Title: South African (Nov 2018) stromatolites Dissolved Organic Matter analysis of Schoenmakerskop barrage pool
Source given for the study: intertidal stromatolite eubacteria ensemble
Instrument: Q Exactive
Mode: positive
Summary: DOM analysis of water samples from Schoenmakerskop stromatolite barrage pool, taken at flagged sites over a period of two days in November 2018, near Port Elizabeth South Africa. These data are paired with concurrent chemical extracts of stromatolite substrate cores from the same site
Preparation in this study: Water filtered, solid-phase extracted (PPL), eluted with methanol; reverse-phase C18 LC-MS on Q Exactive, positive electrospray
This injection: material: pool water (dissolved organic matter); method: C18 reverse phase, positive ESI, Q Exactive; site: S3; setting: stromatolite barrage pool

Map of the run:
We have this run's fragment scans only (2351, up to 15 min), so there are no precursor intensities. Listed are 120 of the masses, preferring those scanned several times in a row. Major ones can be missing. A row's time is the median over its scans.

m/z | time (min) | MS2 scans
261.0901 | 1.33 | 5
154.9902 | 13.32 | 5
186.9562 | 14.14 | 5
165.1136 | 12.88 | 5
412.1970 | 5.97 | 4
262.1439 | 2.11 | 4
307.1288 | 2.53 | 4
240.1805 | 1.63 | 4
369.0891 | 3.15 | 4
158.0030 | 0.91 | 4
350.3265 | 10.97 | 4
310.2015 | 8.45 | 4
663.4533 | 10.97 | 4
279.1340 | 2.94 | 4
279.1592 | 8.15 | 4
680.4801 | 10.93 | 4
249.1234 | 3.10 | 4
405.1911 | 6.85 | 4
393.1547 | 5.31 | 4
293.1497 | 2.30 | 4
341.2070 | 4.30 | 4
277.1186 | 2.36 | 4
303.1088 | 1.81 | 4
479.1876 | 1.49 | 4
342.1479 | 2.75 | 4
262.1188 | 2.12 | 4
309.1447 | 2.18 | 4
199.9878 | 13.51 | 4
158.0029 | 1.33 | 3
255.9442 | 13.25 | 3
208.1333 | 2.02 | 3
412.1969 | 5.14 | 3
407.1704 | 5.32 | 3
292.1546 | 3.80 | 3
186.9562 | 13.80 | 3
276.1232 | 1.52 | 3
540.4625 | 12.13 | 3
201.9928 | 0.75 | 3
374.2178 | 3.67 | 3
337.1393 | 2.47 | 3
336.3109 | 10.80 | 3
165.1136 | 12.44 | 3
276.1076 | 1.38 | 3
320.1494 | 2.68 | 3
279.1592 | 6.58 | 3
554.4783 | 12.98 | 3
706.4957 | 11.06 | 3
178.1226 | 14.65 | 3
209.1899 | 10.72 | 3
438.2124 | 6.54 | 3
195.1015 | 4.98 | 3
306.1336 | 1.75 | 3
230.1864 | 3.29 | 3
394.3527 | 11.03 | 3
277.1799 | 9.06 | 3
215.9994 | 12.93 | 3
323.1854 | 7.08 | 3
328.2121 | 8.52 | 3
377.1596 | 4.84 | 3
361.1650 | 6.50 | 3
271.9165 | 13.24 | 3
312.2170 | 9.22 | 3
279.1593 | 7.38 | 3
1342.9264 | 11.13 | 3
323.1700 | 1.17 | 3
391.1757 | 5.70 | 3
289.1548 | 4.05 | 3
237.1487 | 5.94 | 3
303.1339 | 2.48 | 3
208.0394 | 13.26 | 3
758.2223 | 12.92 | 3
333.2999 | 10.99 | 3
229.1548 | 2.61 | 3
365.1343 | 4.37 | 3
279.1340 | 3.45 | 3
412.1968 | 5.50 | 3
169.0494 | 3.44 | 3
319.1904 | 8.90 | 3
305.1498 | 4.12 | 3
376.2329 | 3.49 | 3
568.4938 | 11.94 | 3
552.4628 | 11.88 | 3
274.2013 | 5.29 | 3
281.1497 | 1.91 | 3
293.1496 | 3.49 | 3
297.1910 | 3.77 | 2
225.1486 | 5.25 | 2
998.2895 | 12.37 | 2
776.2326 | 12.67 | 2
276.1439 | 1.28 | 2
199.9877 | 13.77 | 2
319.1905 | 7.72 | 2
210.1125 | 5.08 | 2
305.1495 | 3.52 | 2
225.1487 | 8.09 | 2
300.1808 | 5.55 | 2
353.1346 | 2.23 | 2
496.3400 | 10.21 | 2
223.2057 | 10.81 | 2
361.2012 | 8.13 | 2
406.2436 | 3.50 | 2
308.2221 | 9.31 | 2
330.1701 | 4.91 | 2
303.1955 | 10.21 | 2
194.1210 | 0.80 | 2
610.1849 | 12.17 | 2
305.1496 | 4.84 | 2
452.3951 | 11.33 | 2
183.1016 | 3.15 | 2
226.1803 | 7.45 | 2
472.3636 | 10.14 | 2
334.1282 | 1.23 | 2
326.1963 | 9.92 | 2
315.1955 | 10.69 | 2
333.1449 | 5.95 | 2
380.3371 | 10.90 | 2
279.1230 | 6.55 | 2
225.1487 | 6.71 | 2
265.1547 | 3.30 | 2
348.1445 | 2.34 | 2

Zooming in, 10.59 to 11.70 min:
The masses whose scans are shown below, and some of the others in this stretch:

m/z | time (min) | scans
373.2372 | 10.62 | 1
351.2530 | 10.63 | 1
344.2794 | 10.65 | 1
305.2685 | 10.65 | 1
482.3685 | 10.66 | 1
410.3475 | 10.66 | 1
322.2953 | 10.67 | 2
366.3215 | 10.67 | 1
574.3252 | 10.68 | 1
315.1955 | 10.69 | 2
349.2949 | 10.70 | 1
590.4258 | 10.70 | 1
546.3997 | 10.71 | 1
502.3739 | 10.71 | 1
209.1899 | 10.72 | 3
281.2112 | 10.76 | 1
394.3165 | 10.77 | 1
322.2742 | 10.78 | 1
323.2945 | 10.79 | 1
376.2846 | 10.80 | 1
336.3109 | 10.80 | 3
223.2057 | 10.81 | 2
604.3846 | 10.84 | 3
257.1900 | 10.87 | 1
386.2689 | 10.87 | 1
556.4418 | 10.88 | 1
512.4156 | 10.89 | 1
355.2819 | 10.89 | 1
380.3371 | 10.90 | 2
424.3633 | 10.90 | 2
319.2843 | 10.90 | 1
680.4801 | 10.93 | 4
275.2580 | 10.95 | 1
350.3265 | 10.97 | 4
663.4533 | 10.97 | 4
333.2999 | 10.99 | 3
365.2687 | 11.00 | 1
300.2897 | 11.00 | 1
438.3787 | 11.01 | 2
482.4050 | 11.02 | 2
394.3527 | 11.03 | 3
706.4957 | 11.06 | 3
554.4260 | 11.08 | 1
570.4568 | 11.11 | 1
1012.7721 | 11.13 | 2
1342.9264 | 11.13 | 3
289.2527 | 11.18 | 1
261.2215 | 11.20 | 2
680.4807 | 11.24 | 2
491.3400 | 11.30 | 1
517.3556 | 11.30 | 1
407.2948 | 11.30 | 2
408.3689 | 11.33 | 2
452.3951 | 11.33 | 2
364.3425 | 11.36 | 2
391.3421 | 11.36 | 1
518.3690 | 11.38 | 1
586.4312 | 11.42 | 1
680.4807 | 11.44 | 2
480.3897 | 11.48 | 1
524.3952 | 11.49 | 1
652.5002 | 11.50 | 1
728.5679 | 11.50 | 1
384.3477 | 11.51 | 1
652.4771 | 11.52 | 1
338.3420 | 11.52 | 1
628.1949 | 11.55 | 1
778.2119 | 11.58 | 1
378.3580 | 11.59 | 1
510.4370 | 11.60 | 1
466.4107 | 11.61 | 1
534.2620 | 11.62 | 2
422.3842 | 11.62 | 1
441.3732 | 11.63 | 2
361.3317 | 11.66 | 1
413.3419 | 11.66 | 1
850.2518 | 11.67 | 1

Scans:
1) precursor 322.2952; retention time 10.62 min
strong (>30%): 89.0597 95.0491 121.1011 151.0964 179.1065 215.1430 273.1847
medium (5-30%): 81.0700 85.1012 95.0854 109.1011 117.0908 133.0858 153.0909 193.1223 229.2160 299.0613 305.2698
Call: C17H40NO4+; most likely C17H36O4 as [M+NH4]+. No structure assigned. Likely class: Organooxygen compounds. A better scan would help confirm this.
Possible structures for C17H36O4 [M+NH4]+ (probability):
2-[2-(2-undecoxyethoxy)ethoxy]ethanol, CCCCCCCCCCCOCCOCCOCCO: 0.42
not listed: 0.58
Peaks:
m/z 81.0700 C6H9+
m/z 85.1012 C6H13+
m/z 95.0491 C6H7O+
m/z 95.0854 C7H11+
m/z 109.1011 C8H13+
m/z 117.0908 C6H13O2+
m/z 151.0964 C6H15O4+ (C11H25N lost)
m/z 229.2160 C14H29O2+

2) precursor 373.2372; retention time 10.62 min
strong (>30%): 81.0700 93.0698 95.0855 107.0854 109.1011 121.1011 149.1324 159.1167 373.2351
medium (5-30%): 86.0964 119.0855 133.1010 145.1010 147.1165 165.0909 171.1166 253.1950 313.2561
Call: Fragments with one fitting formula: 171.1166 C13H15+, 159.1167 C12H15+, 149.1324 C11H17+, 147.1165 C11H15+, 145.1010 C11H13+, 119.0855 C9H11+, 109.1011 C8H13+, 107.0854 C8H11+, 95.0855 C7H11+, 93.0698 C7H9+, 86.0964 C5H12N+, 81.0700 C6H9+. Possible markers: 86.0964 (leucine or isoleucine immonium).

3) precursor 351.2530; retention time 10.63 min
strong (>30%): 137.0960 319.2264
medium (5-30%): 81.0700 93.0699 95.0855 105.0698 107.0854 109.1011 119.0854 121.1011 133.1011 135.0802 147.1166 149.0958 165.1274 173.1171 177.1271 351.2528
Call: C21H35O4+; most likely C21H34O4 as [M+H]+. No structure assigned.
Peaks:
m/z 81.0700 C6H9+
m/z 93.0699 C7H9+
m/z 95.0855 C7H11+
m/z 105.0698 C8H9+
m/z 107.0854 C8H11+
m/z 109.1011 C8H13+
m/z 119.0854 C9H11+
m/z 135.0802 C9H11O+
m/z 137.0960 C9H13O+
m/z 147.1166 C11H15+
m/z 149.0958 C10H13O+
m/z 165.1274 C11H17O+ (C10H18O3 lost)
m/z 173.1171 C9H17O3+ (C12H18O lost)
m/z 177.1271 C12H17O+ (C9H18O3 lost)
m/z 319.2264 C20H31O3+ (CH4O lost)
m/z 351.2528 C21H35O4+ (precursor)

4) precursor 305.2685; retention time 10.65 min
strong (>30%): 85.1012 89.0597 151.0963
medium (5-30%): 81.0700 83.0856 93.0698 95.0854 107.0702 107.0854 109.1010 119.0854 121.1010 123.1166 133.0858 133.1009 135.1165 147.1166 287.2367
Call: Elutes with scan 1, and the two masses fit one molecule, C17H36O4, as [M+NH4]+ there and [M+H]+ here. Tentatively 2-[2-(2-undecoxyethoxy)ethoxy]ethanol, CCCCCCCCCCCOCCOCCOCCO or a related isomer (C17H36O4, [M+H]+). Likely class: Organooxygen compounds.
Peaks:
m/z 81.0700 C6H9+
m/z 83.0856 C6H11+
m/z 85.1012 C6H13+
m/z 93.0698 C7H9+
m/z 95.0854 C7H11+
m/z 107.0702 C4H11O3+ (C13H26O lost)
m/z 107.0854 C8H11+
m/z 109.1010 C8H13+
m/z 119.0854 C9H11+
m/z 123.1166 C9H15+
m/z 135.1165 C10H15+
m/z 147.1166 C11H15+
m/z 151.0963 C6H15O4+ (C11H22 lost)

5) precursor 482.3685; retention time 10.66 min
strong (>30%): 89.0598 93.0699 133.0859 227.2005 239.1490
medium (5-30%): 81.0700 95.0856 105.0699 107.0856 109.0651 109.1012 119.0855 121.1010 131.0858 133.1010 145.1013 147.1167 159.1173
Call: C24H52NO8+; most likely C24H48O8 as [M+NH4]+. No structure assigned.
Possible structures for C24H48O8 [M+NH4]+ (probability):
CCCCCCCCCCCC(=O)OCCOCCOCCOCCOCCOCCO: 0.44
not listed: 0.56
Peaks:
m/z 81.0700 C6H9+
m/z 89.0598 C4H9O2+
m/z 93.0699 C7H9+
m/z 95.0856 C7H11+
m/z 105.0699 C8H9+
m/z 107.0856 C8H11+
m/z 109.0651 C7H9O+
m/z 109.1012 C8H13+
m/z 119.0855 C9H11+
m/z 131.0858 C10H11+
m/z 145.1013 C11H13+
m/z 147.1167 C11H15+
m/z 159.1173 C12H15+
m/z 227.2005 C14H27O2+
m/z 239.1490 C10H23O6+

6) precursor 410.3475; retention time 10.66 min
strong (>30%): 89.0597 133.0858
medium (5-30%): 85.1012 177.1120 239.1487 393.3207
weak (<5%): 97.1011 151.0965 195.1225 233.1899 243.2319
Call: Tentatively 2-[2-[2-[2-(2-undecoxyethoxy)ethoxy]ethoxy]ethoxy]ethanol, CCCCCCCCCCCOCCOCCOCCOCCOCCO or a related isomer (C21H44O6, [M+NH4]+). Likely class: Organooxygen compounds.
Peaks:
m/z 85.1012 C6H13+
m/z 151.0965 C6H15O4+
m/z 239.1487 C10H23O6+ (C11H25N lost)
m/z 393.3207 C21H45O6+ (NH3 lost)

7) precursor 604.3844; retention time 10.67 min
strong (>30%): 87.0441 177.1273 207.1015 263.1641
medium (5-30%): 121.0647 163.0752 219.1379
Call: [M+NH4]+ of C34H50O8, probably Cc1cc(CCC(=O)OCCOCCOCCOC(=O)CCc2cc(C)c(O)c(C(C)(C)C)c2)cc(C(C)(C)C)c1O. Likely class: Benzene and substituted derivatives.
Possible structures for C34H50O8 [M+NH4]+ (probability):
Cc1cc(CCC(=O)OCCOCCOCCOC(=O)CCc2cc(C)c(O)c(C(C)(C)C)c2)cc(C(C)(C)C)c1O: 0.85
not listed: 0.15
Peaks:
m/z 87.0441 C4H7O2+
m/z 121.0647 C8H9O+
m/z 163.0752 C10H11O2+
m/z 177.1273 C12H17O+
m/z 207.1015 C12H15O3+
m/z 219.1379 C14H19O2+
m/z 263.1641 C16H23O3+

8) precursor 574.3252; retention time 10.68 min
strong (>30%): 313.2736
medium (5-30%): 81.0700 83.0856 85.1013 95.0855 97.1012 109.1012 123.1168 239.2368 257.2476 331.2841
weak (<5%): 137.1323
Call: A weak lead: SQMG 16:0, C25H48O11S, [M+NH4]+.
Peaks:
m/z 81.0700 C6H9+
m/z 83.0856 C6H11+
m/z 85.1013 C6H13+
m/z 95.0855 C7H11+
m/z 97.1012 C7H13+
m/z 109.1012 C8H13+
m/z 123.1168 C9H15+
m/z 239.2368 C16H31O+
m/z 257.2476 C16H33O2+
m/z 313.2736 C19H37O3+
m/z 331.2841 C19H39O4+

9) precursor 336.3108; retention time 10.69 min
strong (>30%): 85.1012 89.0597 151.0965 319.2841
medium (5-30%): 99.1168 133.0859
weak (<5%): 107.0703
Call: [M+NH4]+ of C18H38O4; probably Triethylene Glycol Monododecyl Ether, CCCCCCCCCCCCOCCOCCOCCO or a near isomer. Likely class: Organooxygen compounds.
Peaks:
m/z 85.1012 C6H13+
m/z 99.1168 C7H15+
m/z 107.0703 C4H11O3+
m/z 151.0965 C6H15O4+ (C12H27N lost)
m/z 319.2841 C18H39O4+ (NH3 lost)

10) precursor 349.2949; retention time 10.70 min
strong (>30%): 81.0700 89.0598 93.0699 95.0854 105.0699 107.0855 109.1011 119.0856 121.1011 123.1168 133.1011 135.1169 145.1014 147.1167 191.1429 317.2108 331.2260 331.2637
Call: C19H41O5+; most likely C19H40O5 as [M+H]+. No structure assigned. Likely class: Organooxygen compounds. A better scan would help confirm this.
Peaks:
m/z 81.0700 C6H9+
m/z 93.0699 C7H9+
m/z 95.0854 C7H11+
m/z 105.0699 C8H9+
m/z 107.0855 C8H11+
m/z 109.1011 C8H13+
m/z 119.0856 C9H11+
m/z 123.1168 C9H15+
m/z 135.1169 C10H15+
m/z 145.1014 C11H13+
m/z 147.1167 C11H15+
m/z 191.1429 C13H19O+

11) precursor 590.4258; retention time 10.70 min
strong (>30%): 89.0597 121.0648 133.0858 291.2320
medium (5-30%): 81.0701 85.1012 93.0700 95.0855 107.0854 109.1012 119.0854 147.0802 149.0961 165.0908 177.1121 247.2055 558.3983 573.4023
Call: Tentatively CCCCCCCCCc1ccc(OCCOCCOCCOCCOCCOCCOCCOCCO)cc1 or a related isomer (C31H56O9, [M+NH4]+).
Possible structures for C31H56O9 [M+NH4]+ (probability):
CCCCCCCCCc1ccc(OCCOCCOCCOCCOCCOCCOCCOCCO)cc1: 0.09
CCCCCCC(C)(C)c1ccc(OCCOCCOCCOCCOCCOCCOCCOCCO)cc1: 0.06
CCCCCCCCCc1ccccc1OCCOCCOCCOCCOCCOCCOCCOCCO: 0.03
not listed: 0.82
Peaks:
m/z 81.0701 C6H9+
m/z 85.1012 C6H13+
m/z 93.0700 C7H9+
m/z 95.0855 C7H11+
m/z 107.0854 C8H11+
m/z 109.1012 C8H13+
m/z 119.0854 C9H11+
m/z 121.0648 C8H9O+
m/z 147.0802 C10H11O+
m/z 149.0961 C10H13O+
m/z 165.0908 C10H13O2+
m/z 247.2055 C17H27O+
m/z 291.2320 C19H31O2+
m/z 558.3983 C30H56NO8+ (CH4O lost)

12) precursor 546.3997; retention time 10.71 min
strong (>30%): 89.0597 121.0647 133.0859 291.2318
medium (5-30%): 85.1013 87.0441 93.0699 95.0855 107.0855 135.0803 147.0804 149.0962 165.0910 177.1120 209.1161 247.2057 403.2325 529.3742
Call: Tentatively CCCCCCCCCc1ccc(OCCOCCOCCOCCOCCOCCOCCO)cc1 or a related isomer (C29H52O8, [M+NH4]+).
Possible structures for C29H52O8 [M+NH4]+ (probability):
CCCCCCCCCc1ccc(OCCOCCOCCOCCOCCOCCOCCO)cc1: 0.23
CCCCCCC(C)(C)c1ccc(OCCOCCOCCOCCOCCOCCOCCO)cc1: 0.11
CCCCCCCCCc1ccccc1OCCOCCOCCOCCOCCOCCOCCO: 0.05
CCC(C)CCC(CC)c1ccc(OCCOCCOCCOCCOCCOCCOCCO)cc1: 0.04
not listed: 0.57
Peaks:
m/z 85.1013 C6H13+
m/z 87.0441 C4H7O2+
m/z 93.0699 C7H9+
m/z 95.0855 C7H11+
m/z 107.0855 C8H11+
m/z 121.0647 C8H9O+
m/z 135.0803 C9H11O+
m/z 147.0804 C10H11O+
m/z 149.0962 C10H13O+
m/z 165.0910 C10H13O2+
m/z 209.1161 C12H17O3+
m/z 247.2057 C17H27O+
m/z 291.2318 C19H31O2+
m/z 403.2325 C20H35O8+ (C9H21N lost)
m/z 529.3742 C29H53O8+ (NH3 lost)

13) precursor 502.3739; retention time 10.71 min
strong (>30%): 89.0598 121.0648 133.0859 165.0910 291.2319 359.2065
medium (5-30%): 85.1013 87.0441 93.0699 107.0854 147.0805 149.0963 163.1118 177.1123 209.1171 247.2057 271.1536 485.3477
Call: C27H52NO7+; most likely C27H48O7 as [M+NH4]+. No structure assigned. Likely class: Benzene and substituted derivatives.
Possible structures for C27H48O7 [M+NH4]+ (probability):
CCCCCCC(C)(C)c1ccc(OCCOCCOCCOCCOCCOCCO)cc1: 0.21
CCCCCCCCCc1ccc(OCCOCCOCCOCCOCCOCCO)cc1: 0.14
not listed: 0.65
Peaks:
m/z 85.1013 C6H13+
m/z 87.0441 C4H7O2+
m/z 93.0699 C7H9+
m/z 107.0854 C8H11+
m/z 121.0648 C8H9O+
m/z 147.0805 C10H11O+
m/z 149.0963 C10H13O+
m/z 163.1118 C11H15O+
m/z 165.0910 C10H13O2+
m/z 209.1171 C12H17O3+
m/z 247.2057 C17H27O+
m/z 271.1536 C14H23O5+
m/z 359.2065 C18H31O7+ (C9H21N lost)
m/z 485.3477 C27H49O7+ (NH3 lost)

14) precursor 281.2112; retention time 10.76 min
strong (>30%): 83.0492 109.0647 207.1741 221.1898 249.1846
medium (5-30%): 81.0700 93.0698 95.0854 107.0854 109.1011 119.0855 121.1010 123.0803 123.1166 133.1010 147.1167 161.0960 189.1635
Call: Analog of Methyl jasmonate (CCC=CCC1C(=O)CCC1CC(=O)OC); mass difference +56.0626, +C4H8. That gives C17H28O3 ([M+H]+). Treat the relationship as a lead only.
Peaks:
m/z 81.0700 C6H9+
m/z 83.0492 C5H7O+ (C12H22O2 lost)
m/z 93.0698 C7H9+ (C10H20O3 lost)
m/z 95.0854 C7H11+ (C10H18O3 lost)
m/z 107.0854 C8H11+ (C9H18O3 lost)
m/z 109.0647 C7H9O+ (C10H20O2 lost)
m/z 109.1011 C8H13+ (C9H16O3 lost)
m/z 119.0855 C9H11+ (C8H18O3 lost)
m/z 123.1166 C9H15+ (C8H14O3 lost)
m/z 147.1167 C11H15+ (C6H14O3 lost)
m/z 189.1635 C14H21+ (C3H8O3 lost)
m/z 207.1741 C14H23O+ (C3H6O2 lost)
m/z 221.1898 C15H25O+ (C2H4O2 lost)
m/z 249.1846 C16H25O2+ (CH4O lost)

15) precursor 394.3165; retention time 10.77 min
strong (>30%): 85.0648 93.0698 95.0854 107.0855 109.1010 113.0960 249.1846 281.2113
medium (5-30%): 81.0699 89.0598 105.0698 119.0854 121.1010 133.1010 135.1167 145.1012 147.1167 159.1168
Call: Composition C20H44NO6+; not identified further. This ion alone may not settle the call.
Peaks:
m/z 81.0699 C6H9+
m/z 85.0648 C5H9O+
m/z 89.0598 C4H9O2+
m/z 93.0698 C7H9+
m/z 95.0854 C7H11+
m/z 105.0698 C8H9+
m/z 107.0855 C8H11+
m/z 109.1010 C8H13+
m/z 113.0960 C7H13O+
m/z 119.0854 C9H11+
m/z 135.1167 C10H15+
m/z 145.1012 C11H13+
m/z 147.1167 C11H15+
m/z 159.1168 C12H15+
m/z 281.2113 C17H29O3+

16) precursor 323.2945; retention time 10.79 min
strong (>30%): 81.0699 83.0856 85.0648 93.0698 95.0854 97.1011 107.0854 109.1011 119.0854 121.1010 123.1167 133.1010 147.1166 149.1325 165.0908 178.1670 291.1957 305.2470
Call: Composition C21H39O2+; not identified further.
Peaks:
m/z 81.0699 C6H9+
m/z 83.0856 C6H11+
m/z 85.0648 C5H9O+
m/z 93.0698 C7H9+
m/z 95.0854 C7H11+
m/z 97.1011 C7H13+
m/z 107.0854 C8H11+
m/z 109.1011 C8H13+
m/z 119.0854 C9H11+
m/z 123.1167 C9H15+
m/z 147.1166 C11H15+
m/z 149.1325 C11H17+ (C10H22O2 lost)

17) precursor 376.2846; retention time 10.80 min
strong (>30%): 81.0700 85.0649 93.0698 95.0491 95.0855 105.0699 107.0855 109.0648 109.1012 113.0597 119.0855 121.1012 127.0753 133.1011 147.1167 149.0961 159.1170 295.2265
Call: Composition C23H38NO3+; not identified further.
Peaks:
m/z 81.0700 C6H9+
m/z 85.0649 C5H9O+
m/z 93.0698 C7H9+
m/z 95.0491 C6H7O+
m/z 95.0855 C7H11+
m/z 105.0699 C8H9+
m/z 107.0855 C8H11+
m/z 109.0648 C7H9O+
m/z 109.1012 C8H13+
m/z 113.0597 C6H9O2+
m/z 119.0855 C9H11+
m/z 127.0753 C7H11O2+
m/z 147.1167 C11H15+
m/z 149.0961 C10H13O+
m/z 159.1170 C12H15+
m/z 295.2265 C18H31O3+ (C5H7N lost)

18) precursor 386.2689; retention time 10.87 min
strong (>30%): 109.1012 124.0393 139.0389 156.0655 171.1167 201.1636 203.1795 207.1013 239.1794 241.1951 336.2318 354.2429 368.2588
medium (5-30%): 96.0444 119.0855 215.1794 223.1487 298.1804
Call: Composition C24H36NO3+; not identified further.
Possible structures for C24H35NO3 [M+H]+ (probability):
Ascosalipyrrolidinone B, CC=C(C)C1C(C)=CC2CC(C)CC(C)C2C1C(=O)C1=CC(C)(OC)NC1=O: 0.17
CC=C(C)C1C(C)=CC2(C)CC(C)CCC2C1C(=O)C1=CC(C)(OC)NC1=O (in silico): 0.04
not listed: 0.79
Peaks:
m/z 96.0444 C5H6NO+
m/z 109.1012 C8H13+
m/z 119.0855 C9H11+
m/z 124.0393 C6H6NO2+
m/z 139.0389 C7H7O3+
m/z 156.0655 C7H10NO3+
m/z 171.1167 C13H15+
m/z 201.1636 C15H21+ (C9H15NO3 lost)
m/z 203.1795 C15H23+ (C9H13NO3 lost)
m/z 207.1013 C12H15O3+ (C12H21N lost)
m/z 215.1794 C16H23+ (C8H13NO3 lost)
m/z 223.1487 C17H19+ (C7H17NO3 lost)
m/z 239.1794 C18H23+ (C6H13NO3 lost)
m/z 241.1951 C18H25+ (C6H11NO3 lost)
m/z 298.1804 C19H24NO2+ (C5H12O lost)
m/z 336.2318 C23H30NO+
m/z 354.2429 C23H32NO2+ (CH4O lost)
m/z 368.2588 C24H34NO2+ (H2O lost)

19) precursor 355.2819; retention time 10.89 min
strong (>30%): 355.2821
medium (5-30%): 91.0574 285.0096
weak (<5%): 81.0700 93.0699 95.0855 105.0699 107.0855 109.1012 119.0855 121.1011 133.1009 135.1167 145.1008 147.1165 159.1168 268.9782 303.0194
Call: Composition C19H40NaO4+; not identified further. This ion alone may not settle the call.

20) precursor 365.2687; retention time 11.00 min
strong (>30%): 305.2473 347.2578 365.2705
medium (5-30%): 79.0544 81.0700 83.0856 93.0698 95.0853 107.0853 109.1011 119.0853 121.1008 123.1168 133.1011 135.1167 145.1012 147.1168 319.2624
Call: Composition C22H37O4+; not identified further.
Peaks:
m/z 79.0544 C6H7+
m/z 81.0700 C6H9+
m/z 83.0856 C6H11+
m/z 93.0698 C7H9+
m/z 95.0853 C7H11+
m/z 107.0853 C8H11+
m/z 109.1011 C8H13+
m/z 119.0853 C9H11+
m/z 123.1168 C9H15+
m/z 135.1167 C10H15+
m/z 145.1012 C11H13+
m/z 147.1168 C11H15+
m/z 305.2473 C20H33O2+ (C2H4O2 lost)
m/z 319.2624 C21H35O2+ (CH2O2 lost)
m/z 347.2578 C22H35O3+ (H2O lost)
m/z 365.2705 C22H37O4+ (precursor)

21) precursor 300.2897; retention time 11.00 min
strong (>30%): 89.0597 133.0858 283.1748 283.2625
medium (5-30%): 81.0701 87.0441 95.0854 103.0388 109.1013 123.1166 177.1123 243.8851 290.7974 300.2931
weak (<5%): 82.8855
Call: Composition C18H38NO2+; not identified further. May be an in-source fragment.
Peaks:
m/z 81.0701 C6H9+
m/z 87.0441 C4H7O2+
m/z 95.0854 C7H11+
m/z 109.1013 C8H13+
m/z 123.1166 C9H15+
m/z 283.2625 C18H35O2+ (NH3 lost)
m/z 300.2931 C18H38NO2+ (precursor)

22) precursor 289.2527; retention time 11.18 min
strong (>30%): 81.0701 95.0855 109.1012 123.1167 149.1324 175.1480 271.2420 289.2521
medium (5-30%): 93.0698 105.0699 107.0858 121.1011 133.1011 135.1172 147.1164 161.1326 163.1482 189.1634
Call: Composition C20H33O+; not identified further.
Peaks:
m/z 81.0701 C6H9+
m/z 93.0698 C7H9+ (C13H24O lost)
m/z 95.0855 C7H11+ (C13H22O lost)
m/z 105.0699 C8H9+ (C12H24O lost)
m/z 107.0858 C8H11+ (C12H22O lost)
m/z 109.1012 C8H13+ (C12H20O lost)
m/z 123.1167 C9H15+ (C11H18O lost)
m/z 135.1172 C10H15+ (C10H18O lost)
m/z 147.1164 C11H15+ (C9H18O lost)
m/z 149.1324 C11H17+ (C9H16O lost)
m/z 161.1326 C12H17+ (C8H16O lost)
m/z 163.1482 C12H19+ (C8H14O lost)
m/z 175.1480 C13H19+ (C7H14O lost)
m/z 189.1634 C14H21+ (C6H12O lost)
m/z 271.2420 C20H31+ (H2O lost)
m/z 289.2521 C20H33O+ (precursor)

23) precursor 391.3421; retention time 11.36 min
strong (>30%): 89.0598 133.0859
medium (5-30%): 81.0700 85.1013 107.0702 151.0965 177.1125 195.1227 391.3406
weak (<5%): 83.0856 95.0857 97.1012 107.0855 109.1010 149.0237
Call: Composition C22H47O5+; not identified further. Likely class: Organooxygen compounds.
Peaks:
m/z 81.0700 C6H9+
m/z 83.0856 C6H11+
m/z 85.1013 C6H13+
m/z 107.0702 C4H11O3+
m/z 109.1010 C8H13+
m/z 151.0965 C6H15O4+
m/z 195.1227 C8H19O5+ (C14H28 lost)
m/z 391.3406 C22H47O5+ (precursor)

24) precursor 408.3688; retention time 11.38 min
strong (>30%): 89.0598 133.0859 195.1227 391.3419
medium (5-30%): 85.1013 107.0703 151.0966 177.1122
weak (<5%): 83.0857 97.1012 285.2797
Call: Tentatively 2-[2-[2-(2-tetradecoxyethoxy)ethoxy]ethoxy]ethanol, CCCCCCCCCCCCCCOCCOCCOCCOCCO or a related isomer (C22H46O5, [M+NH4]+). Likely class: Organooxygen compounds.
Peaks:
m/z 85.1013 C6H13+
m/z 107.0703 C4H11O3+
m/z 151.0966 C6H15O4+
m/z 195.1227 C8H19O5+
m/z 391.3419 C22H47O5+ (NH3 lost)

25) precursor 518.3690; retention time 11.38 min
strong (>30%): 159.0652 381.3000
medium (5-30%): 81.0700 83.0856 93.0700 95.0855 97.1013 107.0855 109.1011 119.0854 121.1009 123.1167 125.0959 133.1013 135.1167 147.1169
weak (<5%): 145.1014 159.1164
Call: C27H52NO8+; most likely C27H48O8 as [M+NH4]+. No structure assigned.
Possible structures for C27H48O8 [M+NH4]+ (probability):
2,3-diacetyloxypropyl 12-acetyloxyoctadecanoate, CCCCCCC(CCCCCCCCCCC(=O)OCC(COC(C)=O)OC(C)=O)OC(C)=O: 0.45
1,3-diacetyloxypropan-2-yl 12-acetyloxyoctadecanoate, CCCCCCC(CCCCCCCCCCC(=O)OC(COC(C)=O)COC(C)=O)OC(C)=O: 0.07
CCCCCCCC(CCCCCCCCCC(=O)OCC(COC(C)=O)OC(C)=O)OC(C)=O: 0.06
2,3-diacetyloxypropyl 9-acetyloxyoctadecanoate, CCCCCCCCCC(CCCCCCCC(=O)OCC(COC(C)=O)OC(C)=O)OC(C)=O: 0.04
1,3-diacetyloxypropan-2-yl 10-acetyloxyoctadecanoate, CCCCCCCCC(CCCCCCCCC(=O)OC(COC(C)=O)COC(C)=O)OC(C)=O: 0.03
not listed: 0.35
Peaks:
m/z 81.0700 C6H9+
m/z 83.0856 C6H11+
m/z 93.0700 C7H9+
m/z 95.0855 C7H11+
m/z 97.1013 C7H13+
m/z 107.0855 C8H11+
m/z 109.1011 C8H13+
m/z 119.0854 C9H11+
m/z 123.1167 C9H15+
m/z 125.0959 C8H13O+
m/z 135.1167 C10H15+
m/z 145.1014 C11H13+
m/z 147.1169 C11H15+
m/z 159.0652 C7H11O4+
m/z 159.1164 C12H15+
m/z 381.3000 C23H41O4+ (C4H11NO4 lost)

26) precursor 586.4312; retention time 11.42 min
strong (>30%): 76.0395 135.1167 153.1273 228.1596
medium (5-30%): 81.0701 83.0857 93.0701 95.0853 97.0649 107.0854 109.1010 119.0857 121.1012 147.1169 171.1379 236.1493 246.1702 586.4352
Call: Composition C32H60NO8+; not identified further. Likely class: Carboxylic acids and derivatives.
Peaks:
m/z 76.0395 C2H6NO2+
m/z 81.0701 C6H9+
m/z 83.0857 C6H11+
m/z 93.0701 C7H9+
m/z 95.0853 C7H11+
m/z 97.0649 C6H9O+
m/z 107.0854 C8H11+
m/z 109.1010 C8H13+
m/z 119.0857 C9H11+
m/z 135.1167 C10H15+
m/z 147.1169 C11H15+
m/z 153.1273 C10H17O+
m/z 171.1379 C10H19O2+
m/z 228.1596 C12H22NO3+
m/z 236.1493 C10H22NO5+
m/z 246.1702 C12H24NO4+
m/z 586.4352 C32H60NO8+ (precursor)

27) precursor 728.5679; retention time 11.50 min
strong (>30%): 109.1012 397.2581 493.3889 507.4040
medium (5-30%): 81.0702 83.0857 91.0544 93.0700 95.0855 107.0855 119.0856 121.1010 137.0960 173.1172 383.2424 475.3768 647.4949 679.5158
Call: C41H78NO9+; most likely C41H74O9 as [M+NH4]+. No structure assigned. Likely class: Glycerolipids.
Peaks:
m/z 81.0702 C6H9+
m/z 83.0857 C6H11+
m/z 91.0544 C7H7+
m/z 93.0700 C7H9+
m/z 95.0855 C7H11+
m/z 107.0855 C8H11+
m/z 109.1012 C8H13+
m/z 119.0856 C9H11+
m/z 137.0960 C9H13O+
m/z 173.1172 C9H17O3+
m/z 383.2424 C21H35O6+
m/z 397.2581 C22H37O6+
m/z 493.3889 C30H53O5+
m/z 507.4040 C31H55O5+
m/z 679.5158 C40H71O8+

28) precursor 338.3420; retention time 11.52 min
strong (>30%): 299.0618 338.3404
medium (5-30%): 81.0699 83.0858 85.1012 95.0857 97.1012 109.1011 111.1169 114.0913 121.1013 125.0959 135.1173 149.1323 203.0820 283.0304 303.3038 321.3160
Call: Composition C22H44NO+; not identified further. Some main peaks are unassigned, so the spectrum may be mixed.

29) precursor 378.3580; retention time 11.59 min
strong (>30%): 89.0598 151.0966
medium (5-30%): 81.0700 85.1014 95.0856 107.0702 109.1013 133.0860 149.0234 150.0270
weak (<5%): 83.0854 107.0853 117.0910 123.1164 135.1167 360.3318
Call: Tentatively 2-[2-(2-pentadecoxyethoxy)ethoxy]ethanol, CCCCCCCCCCCCCCCOCCOCCOCCO or a related isomer (C21H44O4, [M+NH4]+). Likely class: Organooxygen compounds.
Peaks:
m/z 81.0700 C6H9+
m/z 83.0854 C6H11+
m/z 85.1014 C6H13+
m/z 95.0856 C7H11+
m/z 107.0702 C4H11O3+
m/z 109.1013 C8H13+
m/z 123.1164 C9H15+
m/z 135.1167 C10H15+
m/z 151.0966 C6H15O4+

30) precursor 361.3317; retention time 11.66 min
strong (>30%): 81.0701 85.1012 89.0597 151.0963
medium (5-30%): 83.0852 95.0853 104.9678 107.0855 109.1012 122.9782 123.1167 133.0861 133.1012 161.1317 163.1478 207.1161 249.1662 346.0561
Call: Comes out with scan 29, and together they fit one molecule, C21H44O4, as [M+NH4]+ there and [M+H]+ here. So this ion is probably C21H45O4+.
Possible structures for C21H44O4 [M+H]+ (probability):
2-[2-(2-pentadecoxyethoxy)ethoxy]ethanol, CCCCCCCCCCCCCCCOCCOCCOCCO: 0.37
not listed: 0.63
Peaks:
m/z 81.0701 C6H9+
m/z 83.0852 C6H11+
m/z 85.1012 C6H13+
m/z 95.0853 C7H11+
m/z 107.0855 C8H11+
m/z 109.1012 C8H13+
m/z 123.1167 C9H15+
m/z 151.0963 C6H15O4+
m/z 161.1317 C12H17+
m/z 163.1478 C12H19+

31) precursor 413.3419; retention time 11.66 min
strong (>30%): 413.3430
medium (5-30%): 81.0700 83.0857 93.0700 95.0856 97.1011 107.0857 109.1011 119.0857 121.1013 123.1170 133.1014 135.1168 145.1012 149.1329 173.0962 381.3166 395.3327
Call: Composition C28H45O2+; not identified further.
Possible structures for C28H44O2 [M+H]+ (probability):
1alpha-hydroxyvitamin D2, C=C1C(=CC=C2CCCC3(C)C2CCC3C(C)C=CC(C)C(C)C)CC(O)CC1O: 0.08
campest-4-en-3,6-dione, CC(C)C(C)CCC(C)C1CCC2C3CC(=O)C4=CC(=O)CCC4(C)C3CCC12C: 0.04
not listed: 0.88
Peaks:
m/z 81.0700 C6H9+
m/z 83.0857 C6H11+
m/z 93.0700 C7H9+
m/z 95.0856 C7H11+
m/z 97.1011 C7H13+
m/z 107.0857 C8H11+
m/z 109.1011 C8H13+
m/z 119.0857 C9H11+
m/z 123.1170 C9H15+
m/z 135.1168 C10H15+
m/z 145.1012 C11H13+
m/z 149.1329 C11H17+
m/z 173.0962 C12H13O+
m/z 413.3430 C28H45O2+ (precursor)

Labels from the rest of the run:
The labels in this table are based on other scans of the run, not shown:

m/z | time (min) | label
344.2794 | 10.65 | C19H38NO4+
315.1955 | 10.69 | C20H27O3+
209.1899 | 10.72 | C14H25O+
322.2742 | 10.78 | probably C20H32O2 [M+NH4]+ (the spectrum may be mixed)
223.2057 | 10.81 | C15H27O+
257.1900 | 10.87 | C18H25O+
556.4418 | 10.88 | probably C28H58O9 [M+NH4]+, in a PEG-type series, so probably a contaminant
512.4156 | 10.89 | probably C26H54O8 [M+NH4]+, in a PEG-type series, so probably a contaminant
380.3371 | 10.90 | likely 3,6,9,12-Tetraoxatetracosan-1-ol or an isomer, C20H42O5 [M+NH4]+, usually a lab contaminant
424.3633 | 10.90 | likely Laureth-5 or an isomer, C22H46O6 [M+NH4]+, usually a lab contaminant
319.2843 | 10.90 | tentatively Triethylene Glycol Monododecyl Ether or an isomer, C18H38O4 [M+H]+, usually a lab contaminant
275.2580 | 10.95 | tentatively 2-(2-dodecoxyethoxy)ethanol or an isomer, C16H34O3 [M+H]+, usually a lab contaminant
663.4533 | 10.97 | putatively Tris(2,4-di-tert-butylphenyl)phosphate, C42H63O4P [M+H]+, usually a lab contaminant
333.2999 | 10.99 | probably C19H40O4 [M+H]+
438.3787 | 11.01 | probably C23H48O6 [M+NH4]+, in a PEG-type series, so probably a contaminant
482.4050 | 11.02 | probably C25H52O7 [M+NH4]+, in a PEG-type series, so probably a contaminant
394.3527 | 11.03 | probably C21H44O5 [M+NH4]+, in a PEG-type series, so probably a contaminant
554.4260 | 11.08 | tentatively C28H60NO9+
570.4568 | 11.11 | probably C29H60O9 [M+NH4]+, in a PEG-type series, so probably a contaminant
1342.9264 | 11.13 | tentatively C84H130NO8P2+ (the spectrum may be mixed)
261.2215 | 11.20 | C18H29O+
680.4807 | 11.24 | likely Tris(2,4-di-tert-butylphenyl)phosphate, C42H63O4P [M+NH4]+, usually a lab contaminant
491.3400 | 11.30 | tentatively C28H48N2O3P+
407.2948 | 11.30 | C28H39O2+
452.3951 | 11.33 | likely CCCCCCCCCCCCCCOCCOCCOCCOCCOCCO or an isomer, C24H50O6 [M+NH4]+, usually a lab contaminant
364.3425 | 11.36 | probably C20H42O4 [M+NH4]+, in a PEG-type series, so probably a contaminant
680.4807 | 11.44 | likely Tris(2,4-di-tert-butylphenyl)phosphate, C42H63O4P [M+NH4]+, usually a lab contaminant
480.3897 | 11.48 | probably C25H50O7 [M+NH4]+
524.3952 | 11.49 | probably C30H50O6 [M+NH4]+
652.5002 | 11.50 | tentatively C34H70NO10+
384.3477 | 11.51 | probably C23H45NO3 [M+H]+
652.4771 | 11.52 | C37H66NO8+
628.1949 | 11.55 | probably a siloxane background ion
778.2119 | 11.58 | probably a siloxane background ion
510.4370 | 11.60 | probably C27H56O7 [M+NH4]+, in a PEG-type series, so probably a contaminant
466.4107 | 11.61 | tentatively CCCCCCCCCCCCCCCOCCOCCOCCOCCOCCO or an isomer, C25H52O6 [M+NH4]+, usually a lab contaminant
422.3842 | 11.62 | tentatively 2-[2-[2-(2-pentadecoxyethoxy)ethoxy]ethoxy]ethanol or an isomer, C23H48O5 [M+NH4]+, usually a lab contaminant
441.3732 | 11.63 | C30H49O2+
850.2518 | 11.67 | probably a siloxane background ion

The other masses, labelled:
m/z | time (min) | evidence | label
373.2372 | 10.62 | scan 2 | unknown
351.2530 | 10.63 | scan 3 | probably C21H34O4 [M+H]+
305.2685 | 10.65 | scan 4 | tentatively 2-[2-(2-undecoxyethoxy)ethoxy]ethanol or an isomer, C17H36O4 [M+H]+, usually a lab contaminant
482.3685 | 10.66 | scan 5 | probably C24H48O8 [M+NH4]+
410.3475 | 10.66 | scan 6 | tentatively 2-[2-[2-[2-(2-undecoxyethoxy)ethoxy]ethoxy]ethoxy]ethanol or an isomer, C21H44O6 [M+NH4]+, usually a lab contaminant
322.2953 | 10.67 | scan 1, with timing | probably [M+NH4]+ of the molecule that gives 305.2685 (tentatively 2-[2-(2-undecoxyethoxy)ethoxy]ethanol or an isomer), usually a lab contaminant
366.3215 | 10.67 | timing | probably [M+NH4]+ of the molecule that gives 349.2949 (C19H40O5)
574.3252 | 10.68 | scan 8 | tentatively SQMG 16:0, C25H48O11S [M+NH4]+
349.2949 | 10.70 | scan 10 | probably C19H40O5 [M+H]+
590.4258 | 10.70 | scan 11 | tentatively CCCCCCCCCc1ccc(OCCOCCOCCOCCOCCOCCOCCOCCO)cc1 or an isomer, C31H56O9 [M+NH4]+, usually a lab contaminant
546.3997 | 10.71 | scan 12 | tentatively CCCCCCCCCc1ccc(OCCOCCOCCOCCOCCOCCOCCO)cc1 or an isomer, C29H52O8 [M+NH4]+, usually a lab contaminant
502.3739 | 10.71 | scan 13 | probably C27H48O7 [M+NH4]+, in a PEG-type series, so probably a contaminant
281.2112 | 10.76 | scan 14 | probably C17H28O3 [M+H]+
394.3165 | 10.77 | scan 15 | probably C20H44NO6+
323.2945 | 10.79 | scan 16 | C21H39O2+
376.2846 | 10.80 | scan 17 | C23H38NO3+
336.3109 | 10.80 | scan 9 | likely Triethylene Glycol Monododecyl Ether or an isomer, C18H38O4 [M+NH4]+, usually a lab contaminant
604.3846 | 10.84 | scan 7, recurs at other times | likely Cc1cc(CCC(=O)OCCOCCOCCOC(=O)CCc2cc(C)c(O)c(C(C)(C)C)c2)cc(C(C)(C)C)c1O, C34H50O8 [M+NH4]+, usually a lab contaminant (perhaps background, or a peak's tail)
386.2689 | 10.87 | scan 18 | C24H36NO3+
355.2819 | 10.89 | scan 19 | probably C19H40NaO4+
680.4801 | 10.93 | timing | probably [M+NH4]+ of the molecule that gives 663.4533 (putatively Tris(2,4-di-tert-butylphenyl)phosphate), usually a lab contaminant
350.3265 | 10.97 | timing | probably [M+NH4]+ of the molecule that gives 333.2999 (C19H40O4)
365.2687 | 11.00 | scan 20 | C22H37O4+
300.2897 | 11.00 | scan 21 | C18H38NO2+
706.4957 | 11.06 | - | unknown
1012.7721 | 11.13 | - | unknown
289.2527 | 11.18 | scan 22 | C20H33O+
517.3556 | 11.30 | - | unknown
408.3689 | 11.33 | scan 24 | tentatively 2-[2-[2-(2-tetradecoxyethoxy)ethoxy]ethoxy]ethanol or an isomer, C22H46O5 [M+NH4]+, usually a lab contaminant
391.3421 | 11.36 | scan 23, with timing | probably [M+H]+ of the molecule that gives 408.3689 (C22H46O5), usually a lab contaminant
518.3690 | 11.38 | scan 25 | probably C27H48O8 [M+NH4]+
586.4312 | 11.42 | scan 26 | C32H60NO8+
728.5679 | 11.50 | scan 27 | probably C41H74O9 [M+NH4]+
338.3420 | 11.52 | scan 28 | probably C22H44NO+ (the spectrum may be mixed)
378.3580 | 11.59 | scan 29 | tentatively 2-[2-(2-pentadecoxyethoxy)ethoxy]ethanol or an isomer, C21H44O4 [M+NH4]+, usually a lab contaminant
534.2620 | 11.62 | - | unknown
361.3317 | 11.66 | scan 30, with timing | probably [M+H]+ of the molecule that gives 378.3580 (tentatively 2-[2-(2-pentadecoxyethoxy)ethoxy]ethanol or an isomer), usually a lab contaminant
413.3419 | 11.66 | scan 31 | C28H45O2+

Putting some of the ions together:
- At 10.65 min, 2 masses probably come from one molecule, tentatively 2-[2-(2-undecoxyethoxy)ethoxy]ethanol or an isomer (C17H36O4), usually a lab contaminant: 305.2685 [M+H]+ and 322.2953 [M+NH4]+.
- At 10.70 min, 2 masses probably come from one molecule, C19H40O5: 349.2949 [M+H]+ and 366.3215 [M+NH4]+.
- At 10.97 min, 2 masses probably come from one molecule, putatively Tris(2,4-di-tert-butylphenyl)phosphate (C42H63O4P), usually a lab contaminant: 663.4533 [M+H]+ and 680.4801 [M+NH4]+.
- At 10.99 min, 2 masses probably come from one molecule, C19H40O4: 333.2999 [M+H]+ and 350.3265 [M+NH4]+.
- At 11.33 min, 2 masses probably come from one molecule, tentatively 2-[2-[2-(2-tetradecoxyethoxy)ethoxy]ethoxy]ethanol or an isomer (C22H46O5), usually a lab contaminant: 408.3689 [M+NH4]+ and 391.3421 [M+H]+.
- At 11.59 min, 2 masses probably come from one molecule, tentatively 2-[2-(2-pentadecoxyethoxy)ethoxy]ethanol or an isomer (C21H44O4), usually a lab contaminant: 378.3580 [M+NH4]+ and 361.3317 [M+H]+.